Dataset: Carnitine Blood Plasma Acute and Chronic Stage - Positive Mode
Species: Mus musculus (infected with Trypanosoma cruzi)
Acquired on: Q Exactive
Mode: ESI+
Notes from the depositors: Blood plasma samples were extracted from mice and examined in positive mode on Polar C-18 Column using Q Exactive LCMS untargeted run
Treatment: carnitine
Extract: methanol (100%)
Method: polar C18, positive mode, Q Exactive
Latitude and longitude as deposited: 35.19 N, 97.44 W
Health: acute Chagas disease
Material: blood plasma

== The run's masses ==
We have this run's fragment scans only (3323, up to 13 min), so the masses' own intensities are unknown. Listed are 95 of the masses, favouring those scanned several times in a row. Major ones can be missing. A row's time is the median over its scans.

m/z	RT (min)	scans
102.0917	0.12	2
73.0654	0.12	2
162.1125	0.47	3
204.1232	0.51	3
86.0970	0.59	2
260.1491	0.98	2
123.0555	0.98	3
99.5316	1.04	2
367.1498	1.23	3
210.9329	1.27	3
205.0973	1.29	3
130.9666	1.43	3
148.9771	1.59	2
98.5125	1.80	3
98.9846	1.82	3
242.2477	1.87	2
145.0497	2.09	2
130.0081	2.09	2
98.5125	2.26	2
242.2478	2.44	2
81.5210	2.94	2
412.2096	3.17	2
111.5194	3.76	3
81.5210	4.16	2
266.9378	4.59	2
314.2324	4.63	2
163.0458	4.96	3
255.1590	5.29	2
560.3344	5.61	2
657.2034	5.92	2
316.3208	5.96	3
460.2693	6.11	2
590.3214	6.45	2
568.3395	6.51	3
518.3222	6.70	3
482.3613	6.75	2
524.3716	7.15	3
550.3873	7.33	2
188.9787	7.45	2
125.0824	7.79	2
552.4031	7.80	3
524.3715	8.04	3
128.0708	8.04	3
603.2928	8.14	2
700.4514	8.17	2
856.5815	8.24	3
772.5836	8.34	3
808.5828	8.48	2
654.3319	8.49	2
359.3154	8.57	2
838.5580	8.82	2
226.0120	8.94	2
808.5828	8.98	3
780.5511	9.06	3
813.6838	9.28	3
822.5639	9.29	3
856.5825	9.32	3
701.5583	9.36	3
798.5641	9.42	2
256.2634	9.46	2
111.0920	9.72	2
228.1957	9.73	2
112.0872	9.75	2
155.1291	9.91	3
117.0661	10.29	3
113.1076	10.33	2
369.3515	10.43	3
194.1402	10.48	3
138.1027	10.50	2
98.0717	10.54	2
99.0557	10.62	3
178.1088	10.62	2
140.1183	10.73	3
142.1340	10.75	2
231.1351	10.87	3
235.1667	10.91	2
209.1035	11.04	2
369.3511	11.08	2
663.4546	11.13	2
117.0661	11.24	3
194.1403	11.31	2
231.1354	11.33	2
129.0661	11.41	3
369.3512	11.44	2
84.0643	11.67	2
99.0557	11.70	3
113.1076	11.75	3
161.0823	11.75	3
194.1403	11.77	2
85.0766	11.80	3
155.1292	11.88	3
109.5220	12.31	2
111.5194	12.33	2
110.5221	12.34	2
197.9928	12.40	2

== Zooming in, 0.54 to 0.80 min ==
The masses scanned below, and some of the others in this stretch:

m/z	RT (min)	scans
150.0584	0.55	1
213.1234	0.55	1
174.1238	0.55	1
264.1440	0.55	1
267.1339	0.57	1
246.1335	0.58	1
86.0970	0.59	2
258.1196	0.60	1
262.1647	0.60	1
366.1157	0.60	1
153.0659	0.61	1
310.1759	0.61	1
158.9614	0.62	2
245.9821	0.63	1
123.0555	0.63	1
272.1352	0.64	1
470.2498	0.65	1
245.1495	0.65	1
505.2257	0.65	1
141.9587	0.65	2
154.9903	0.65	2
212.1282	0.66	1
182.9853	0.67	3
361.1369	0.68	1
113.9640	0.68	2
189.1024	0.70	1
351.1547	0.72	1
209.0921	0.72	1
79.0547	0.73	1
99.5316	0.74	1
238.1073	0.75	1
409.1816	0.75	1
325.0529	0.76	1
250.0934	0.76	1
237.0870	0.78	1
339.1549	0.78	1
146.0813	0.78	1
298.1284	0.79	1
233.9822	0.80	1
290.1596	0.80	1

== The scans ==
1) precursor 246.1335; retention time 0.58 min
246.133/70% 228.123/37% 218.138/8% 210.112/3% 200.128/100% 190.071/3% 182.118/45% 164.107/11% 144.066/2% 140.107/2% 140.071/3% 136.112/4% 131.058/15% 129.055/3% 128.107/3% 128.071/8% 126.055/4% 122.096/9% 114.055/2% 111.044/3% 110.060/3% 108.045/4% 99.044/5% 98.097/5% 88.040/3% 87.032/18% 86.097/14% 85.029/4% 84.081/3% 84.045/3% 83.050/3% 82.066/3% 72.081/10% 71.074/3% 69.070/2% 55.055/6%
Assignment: Composition C11H20NO5+; not identified further. Estimated probability 1.00. Likely class: Carboxylic acids and derivatives.
Assigned peaks:
246.133 precursor
228.123 C11H18NO4+ loss of H2O
218.138 C10H20NO4+ loss of CO
200.128 C10H18NO3+ loss of CH2O2
182.118 C10H16NO2+ loss of CH2O2 + H2O
164.107 C10H14NO+
136.112 C9H14N+ loss of C2H6O5
128.071 C6H10NO2+ loss of C5H10O3
122.096 C8H12N+ loss of C3H8O5
108.045 C6H6NO+
99.044 C5H7O2+ loss of C6H13NO3
98.097 C6H12N+ loss of C5H8O5
86.097 C5H12N+ loss of C6H8O5
72.081 C4H10N+ loss of C7H10O5
55.055 C4H7+ loss of C7H13NO5

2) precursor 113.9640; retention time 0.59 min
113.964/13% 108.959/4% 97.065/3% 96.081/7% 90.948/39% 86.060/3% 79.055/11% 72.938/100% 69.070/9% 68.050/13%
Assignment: Reads as iron adduct ion (FeC2H4NO+). Estimated probability 0.97.

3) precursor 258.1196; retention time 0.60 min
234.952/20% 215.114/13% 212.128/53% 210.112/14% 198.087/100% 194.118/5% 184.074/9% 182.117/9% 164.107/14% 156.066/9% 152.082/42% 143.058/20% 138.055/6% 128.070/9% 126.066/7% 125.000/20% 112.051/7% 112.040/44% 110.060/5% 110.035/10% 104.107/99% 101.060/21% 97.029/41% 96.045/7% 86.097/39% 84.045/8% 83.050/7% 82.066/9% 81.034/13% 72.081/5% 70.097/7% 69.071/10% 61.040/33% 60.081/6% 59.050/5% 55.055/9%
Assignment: Mass differences fit HNCO to 215.114. Tentative formulas, best first: C9H16N5O4+ 0.55. If right, neutral C9H15N5O4, [M+H]+. If C9H16N5O4+: fragment formulas: 215.114 C8H15N4O3+, 198.087 C8H12N3O3+, 156.066 C7H10NO3+, 152.082 C7H10N3O+, 143.058 C4H7N4O2+, 138.055 C7H8NO2+, 128.070 C6H10NO2+, 126.066 C5H8N3O+, 112.051 C4H6N3O+, 112.040 C5H6NO2+, 110.060 C6H8NO+, 110.035 C4H4N3O+, 104.107 C5H14NO+, 101.060 C5H9O2+, 97.029 C5H5O2+, 96.045 C5H6NO+, 86.097 C5H12N+, 84.045 C4H6NO+, 83.050 C5H7O+, 82.066 C5H8N+, 81.034 C5H5O+, 72.081 C4H10N+, 69.071 C5H9+, 60.081 C3H10N+, 59.050 C3H7O+, 55.055 C4H7+.

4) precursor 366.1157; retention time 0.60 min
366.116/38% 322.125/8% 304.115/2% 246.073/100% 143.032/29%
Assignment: Ion C15H21NNaO8+, likely [M+Na]+ of C15H21NO8; structure open. Estimated probability 0.99. Likely class: Carboxylic acids and derivatives.
Assigned peaks:
366.116 precursor
246.073 C11H13NNaO4+ loss of C4H8O4
143.032 C4H8NaO4+
Candidates for C15H21NO8 [M+Na]+, with the chance of each:
O=CC(NC(Cc1ccc(O)cc1)C(=O)O)C(O)C(O)C(O)CO (in silico): 9%
N-(1-deoxy-fructopyranos-1-yl)-tyrosine betaine, O=C(O)C(Cc1ccc(O)cc1)NCC1(O)OCC(O)C(O)C1O: 7%
O=C(O)C(Cc1ccc(O)cc1)N=CC(O)C(O)C(O)C(O)CO (in silico): 3%
other: 81%

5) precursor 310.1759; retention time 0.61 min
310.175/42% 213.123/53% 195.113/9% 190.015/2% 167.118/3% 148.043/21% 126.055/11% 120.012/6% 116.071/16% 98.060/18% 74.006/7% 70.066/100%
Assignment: [M+H]+ of C15H23N3O4; probably Pro-Pro-Pro, O=C(O)C1CCCN1C(=O)C1CCCN1C(=O)C1CCCN1 or a near isomer. Estimated probability 0.78. Likely class: Polypeptides.
Assigned peaks:
310.175 precursor
213.123 C10H17N2O3+ loss of C5H7NO
195.113 C10H15N2O2+ loss of C5H9NO2
126.055 C6H8NO2+ loss of C9H16N2O2
116.071 C5H10NO2+ loss of C10H14N2O2
98.060 C5H8NO+
70.066 C4H8N+

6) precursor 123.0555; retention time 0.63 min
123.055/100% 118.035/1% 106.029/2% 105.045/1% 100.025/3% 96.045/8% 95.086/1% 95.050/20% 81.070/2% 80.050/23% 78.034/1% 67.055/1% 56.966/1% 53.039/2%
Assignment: [M+H]+ of C6H6N2O. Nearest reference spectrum Nicotinamide, NC(=O)c1cccnc1; the fit is partial, so an isomer is as likely. The spectrum does not separate it from Isonicotinamide (NC(=O)c1ccncc1). Belongs to Organoheterocyclic compounds > Pyridines and derivatives.
Assigned peaks:
123.055 precursor
106.029 C6H4NO+ loss of NH3
105.045 C6H5N2+ loss of H2O
96.045 C5H6NO+ loss of HCN
80.050 C5H6N+ loss of HNCO
78.034 C5H4N+ loss of CH3NO
53.039 C4H5+ loss of C2H2N2O

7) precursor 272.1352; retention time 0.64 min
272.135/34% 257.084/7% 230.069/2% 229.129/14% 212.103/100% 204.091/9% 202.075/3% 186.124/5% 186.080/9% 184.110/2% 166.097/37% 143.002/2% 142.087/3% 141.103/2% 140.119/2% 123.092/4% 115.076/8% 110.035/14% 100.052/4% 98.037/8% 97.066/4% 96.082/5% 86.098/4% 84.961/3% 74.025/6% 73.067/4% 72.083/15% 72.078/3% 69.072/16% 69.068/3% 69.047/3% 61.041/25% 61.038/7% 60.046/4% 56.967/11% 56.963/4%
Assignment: Mass differences fit HNCO to 229.129. Fragments with one fitting formula: 166.097 C8H12N3O+, 115.076 C6H11O2+, 110.035 C4H4N3O+. Tentative formulas, best first: C10H18N5O4+ 0.15.

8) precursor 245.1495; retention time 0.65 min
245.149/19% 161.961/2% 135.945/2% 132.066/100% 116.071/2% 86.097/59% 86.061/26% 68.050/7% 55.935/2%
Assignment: Tentatively CC(C)CC(N)C(=O)N1CC(O)CC1C(=O)O or a related isomer (C11H20N2O4, [M+H]+). Estimated probability 0.70. Likely class: Carboxylic acids and derivatives.
Assigned peaks:
245.149 precursor
132.066 C5H10NO3+ loss of C6H11NO
86.097 C5H12N+ loss of C6H9NO4
86.061 C4H8NO+ loss of C7H13NO3
68.050 C4H6N+ loss of C7H15NO4

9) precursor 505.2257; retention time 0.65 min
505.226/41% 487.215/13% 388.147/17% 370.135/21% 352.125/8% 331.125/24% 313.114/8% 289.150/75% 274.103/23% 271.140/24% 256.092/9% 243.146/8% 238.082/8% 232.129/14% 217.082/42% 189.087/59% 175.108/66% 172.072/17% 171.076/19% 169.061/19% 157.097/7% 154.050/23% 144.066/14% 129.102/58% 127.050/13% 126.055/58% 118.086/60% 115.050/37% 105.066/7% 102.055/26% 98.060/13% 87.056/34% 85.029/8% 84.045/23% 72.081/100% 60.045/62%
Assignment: Ion C19H33N6O10+, likely [M+H]+ of C19H32N6O10; structure open. Estimated probability 0.91. Likely class: Polypeptides.
Assigned peaks:
505.226 precursor
487.215 C19H31N6O9+ loss of H2O
388.147 C14H22N5O8+ loss of C5H11NO2
370.135 C14H20N5O7+ loss of C5H13NO3
352.125 C13H22NO10+ loss of C6H11N5
331.125 C12H19N4O7+ loss of C7H14N2O3
313.114 C11H21O10+ loss of C8H12N6
289.150 C11H21N4O5+
274.103 C10H16N3O6+
243.146 C10H19N4O3+
238.082 C10H12N3O4+
232.129 C9H18N3O4+
217.082 C8H13N2O5+
189.087 C7H13N2O4+
175.108 C7H15N2O3+
172.072 C6H10N3O3+
171.076 C7H11N2O3+
169.061 C7H9N2O3+
157.097 C7H13N2O2+
154.050 C7H8NO3+
144.066 C6H10NO3+
129.102 C6H13N2O+
127.050 C5H7N2O2+
126.055 C6H8NO2+
118.086 C5H12NO2+
115.050 C4H7N2O2+
105.066 C3H9N2O2+
102.055 C4H8NO2+
98.060 C5H8NO+
87.056 C3H7N2O+
85.029 C4H5O2+
84.045 C4H6NO+
72.081 C4H10N+
60.045 C2H6NO+
Candidates for C19H32N6O10 [M+H]+, with the chance of each:
CC(C)C(NC(=O)CNC(=O)CNC(=O)CNC(=O)C(CCC(=O)O)NC(=O)C(N)CO)C(=O)O (in silico): 19%
other: 81%

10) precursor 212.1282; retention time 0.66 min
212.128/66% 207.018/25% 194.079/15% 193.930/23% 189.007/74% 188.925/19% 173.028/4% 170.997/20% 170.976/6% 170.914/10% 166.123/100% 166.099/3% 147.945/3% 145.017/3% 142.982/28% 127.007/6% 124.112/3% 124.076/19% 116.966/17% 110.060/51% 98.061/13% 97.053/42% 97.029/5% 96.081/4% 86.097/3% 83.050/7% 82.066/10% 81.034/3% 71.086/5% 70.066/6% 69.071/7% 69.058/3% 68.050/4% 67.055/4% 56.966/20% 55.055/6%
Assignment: Composition C11H18NO3+; not identified further.

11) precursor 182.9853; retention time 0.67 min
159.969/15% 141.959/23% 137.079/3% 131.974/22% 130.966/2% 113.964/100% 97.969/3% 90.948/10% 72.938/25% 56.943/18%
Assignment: Likely inorganic or metal-containing ion. Estimated probability 0.80.

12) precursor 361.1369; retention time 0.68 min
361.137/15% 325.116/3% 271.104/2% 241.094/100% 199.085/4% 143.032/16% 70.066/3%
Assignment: Ion C16H22N2NaO6+, likely [M+Na]+ of C16H22N2O6; structure open. Estimated probability 0.95.
Assigned peaks:
361.137 precursor
241.094 C12H14N2NaO2+ loss of C4H8O4
143.032 C4H8NaO4+
Candidates for C16H22N2O6 [M+Na]+, with the chance of each:
O=CC(NCCc1c[nH]c2ccc(O)cc12)C(O)C(O)C(O)CO (in silico): 14%
OCC1OC(NCCc2c[nH]c3ccc(O)cc23)C(O)C(O)C1O (in silico): 3%
other: 83%

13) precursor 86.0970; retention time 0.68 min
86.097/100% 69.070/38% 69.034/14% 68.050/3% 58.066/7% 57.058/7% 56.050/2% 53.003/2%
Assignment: Ion C5H12N+, likely [M+H]+ of C5H11N; structure open. Estimated probability 0.80.
Assigned peaks:
86.097 precursor
69.070 C5H9+ loss of NH3
58.066 C3H8N+ loss of C2H4
56.050 C3H6N+ loss of C2H6
Candidates for C5H11N [M+H]+, with the chance of each:
pentan-2-imine, CCCC(C)=N: 15%
Piperidine, C1CCNCC1: 10%
other: 75%

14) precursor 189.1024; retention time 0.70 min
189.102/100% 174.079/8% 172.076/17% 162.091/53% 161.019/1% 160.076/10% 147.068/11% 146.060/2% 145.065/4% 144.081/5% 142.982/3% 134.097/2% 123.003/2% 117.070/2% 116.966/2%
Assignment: Composition C11H13N2O+; not identified further. Estimated probability 1.00.
Assigned peaks:
189.102 precursor
174.079 C10H10N2O+•
172.076 C11H10NO+ loss of NH3
162.091 C10H12NO+ loss of HCN
160.076 C10H10NO+ loss of CH3N
147.068 C9H9NO+•
146.060 C9H8NO+ loss of C2H5N
145.065 C10H9O+ loss of CH4N2
144.081 C10H10N+ loss of CH3NO

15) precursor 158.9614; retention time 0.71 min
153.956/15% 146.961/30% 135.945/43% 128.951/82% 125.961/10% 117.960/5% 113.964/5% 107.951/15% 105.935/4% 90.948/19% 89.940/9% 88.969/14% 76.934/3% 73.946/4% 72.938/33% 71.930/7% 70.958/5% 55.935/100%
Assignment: Likely salt cluster ion. Estimated probability 0.80.

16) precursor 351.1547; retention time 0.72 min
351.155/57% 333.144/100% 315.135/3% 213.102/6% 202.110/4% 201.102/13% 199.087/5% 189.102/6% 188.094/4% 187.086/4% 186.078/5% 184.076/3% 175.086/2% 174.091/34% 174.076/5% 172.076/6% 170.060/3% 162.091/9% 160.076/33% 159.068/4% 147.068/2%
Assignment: Tentative composition C17H23N2O6+. Estimated probability 0.56.
Assigned peaks:
351.155 precursor
333.144 C17H21N2O5+ loss of H2O
213.102 C13H13N2O+ loss of C4H10O5
201.102 C12H13N2O+ loss of C5H10O5
199.087 C12H11N2O+ loss of C5H12O5
189.102 C11H13N2O+ loss of C6H10O5
187.086 C11H11N2O+ loss of C6H12O5
174.091 C11H12NO+ loss of C6H11NO5
174.076 C7H12NO4+ loss of C10H11NO2
172.076 C11H10NO+ loss of C6H13NO5
162.091 C10H12NO+ loss of C7H11NO5
160.076 C10H10NO+ loss of C7H13NO5

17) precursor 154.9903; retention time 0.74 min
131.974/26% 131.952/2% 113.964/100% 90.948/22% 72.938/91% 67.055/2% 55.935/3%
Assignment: Likely inorganic or metal-containing ion. Estimated probability 0.80.

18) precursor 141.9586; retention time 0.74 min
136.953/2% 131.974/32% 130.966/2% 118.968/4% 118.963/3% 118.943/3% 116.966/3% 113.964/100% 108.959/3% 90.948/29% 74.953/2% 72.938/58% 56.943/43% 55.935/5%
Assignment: Likely inorganic or metal-containing ion. Estimated probability 0.80.

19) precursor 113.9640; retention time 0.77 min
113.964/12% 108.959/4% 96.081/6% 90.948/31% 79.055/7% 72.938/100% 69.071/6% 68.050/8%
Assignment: Reads as iron adduct ion (FeC2H4NO+). Estimated probability 0.97.

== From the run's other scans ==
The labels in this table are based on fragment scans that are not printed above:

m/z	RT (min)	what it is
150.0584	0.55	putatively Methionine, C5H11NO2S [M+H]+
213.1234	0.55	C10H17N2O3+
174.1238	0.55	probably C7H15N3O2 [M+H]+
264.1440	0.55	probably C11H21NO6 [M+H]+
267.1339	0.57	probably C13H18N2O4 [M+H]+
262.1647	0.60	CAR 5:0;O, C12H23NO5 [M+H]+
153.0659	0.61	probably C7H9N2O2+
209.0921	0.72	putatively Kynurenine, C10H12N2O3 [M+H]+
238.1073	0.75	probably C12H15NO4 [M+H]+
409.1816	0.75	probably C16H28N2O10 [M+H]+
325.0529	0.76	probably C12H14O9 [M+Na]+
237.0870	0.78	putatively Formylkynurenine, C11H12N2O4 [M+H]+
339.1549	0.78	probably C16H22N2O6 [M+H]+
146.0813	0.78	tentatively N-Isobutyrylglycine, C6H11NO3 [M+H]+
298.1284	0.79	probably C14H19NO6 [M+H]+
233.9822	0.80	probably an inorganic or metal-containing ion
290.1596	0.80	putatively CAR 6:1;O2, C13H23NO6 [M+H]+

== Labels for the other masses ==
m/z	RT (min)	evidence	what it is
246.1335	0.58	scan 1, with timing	probably [M+H-H2O]+ of the molecule that gives 264.1440 (C11H21NO6)
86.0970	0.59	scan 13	probably C5H11N [M+H]+
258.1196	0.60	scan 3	unknown
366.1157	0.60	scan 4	probably C15H21NO8 [M+Na]+
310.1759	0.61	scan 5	likely Pro-Pro-Pro or an isomer, C15H23N3O4 [M+H]+
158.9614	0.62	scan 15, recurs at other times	probably a salt cluster ion (perhaps background, or a peak's tail)
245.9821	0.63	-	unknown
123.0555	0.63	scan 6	tentatively Nicotinamide or an isomer, C6H6N2O [M+H]+
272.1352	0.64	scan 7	unknown
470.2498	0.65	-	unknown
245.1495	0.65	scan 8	tentatively CC(C)CC(N)C(=O)N1CC(O)CC1C(=O)O or an isomer, C11H20N2O4 [M+H]+
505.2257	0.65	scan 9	probably C19H32N6O10 [M+H]+
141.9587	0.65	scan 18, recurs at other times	probably an inorganic or metal-containing ion (perhaps background, or a peak's tail)
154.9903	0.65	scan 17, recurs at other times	probably an inorganic or metal-containing ion (perhaps background, or a peak's tail)
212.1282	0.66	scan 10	probably C11H18NO3+
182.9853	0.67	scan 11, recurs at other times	probably an inorganic or metal-containing ion (perhaps background, or a peak's tail)
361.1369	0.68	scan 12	probably C16H22N2O6 [M+Na]+
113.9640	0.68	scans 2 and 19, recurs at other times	probably an iron adduct ion (perhaps background, or a peak's tail)
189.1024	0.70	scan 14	C11H13N2O+
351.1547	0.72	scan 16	tentatively C17H23N2O6+
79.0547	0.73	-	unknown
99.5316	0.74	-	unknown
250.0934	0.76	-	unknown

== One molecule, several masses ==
- At 0.55 min, 2 masses probably come from one molecule, C11H21NO6: 264.1440 [M+H]+ and 246.1335 [M+H-H2O]+.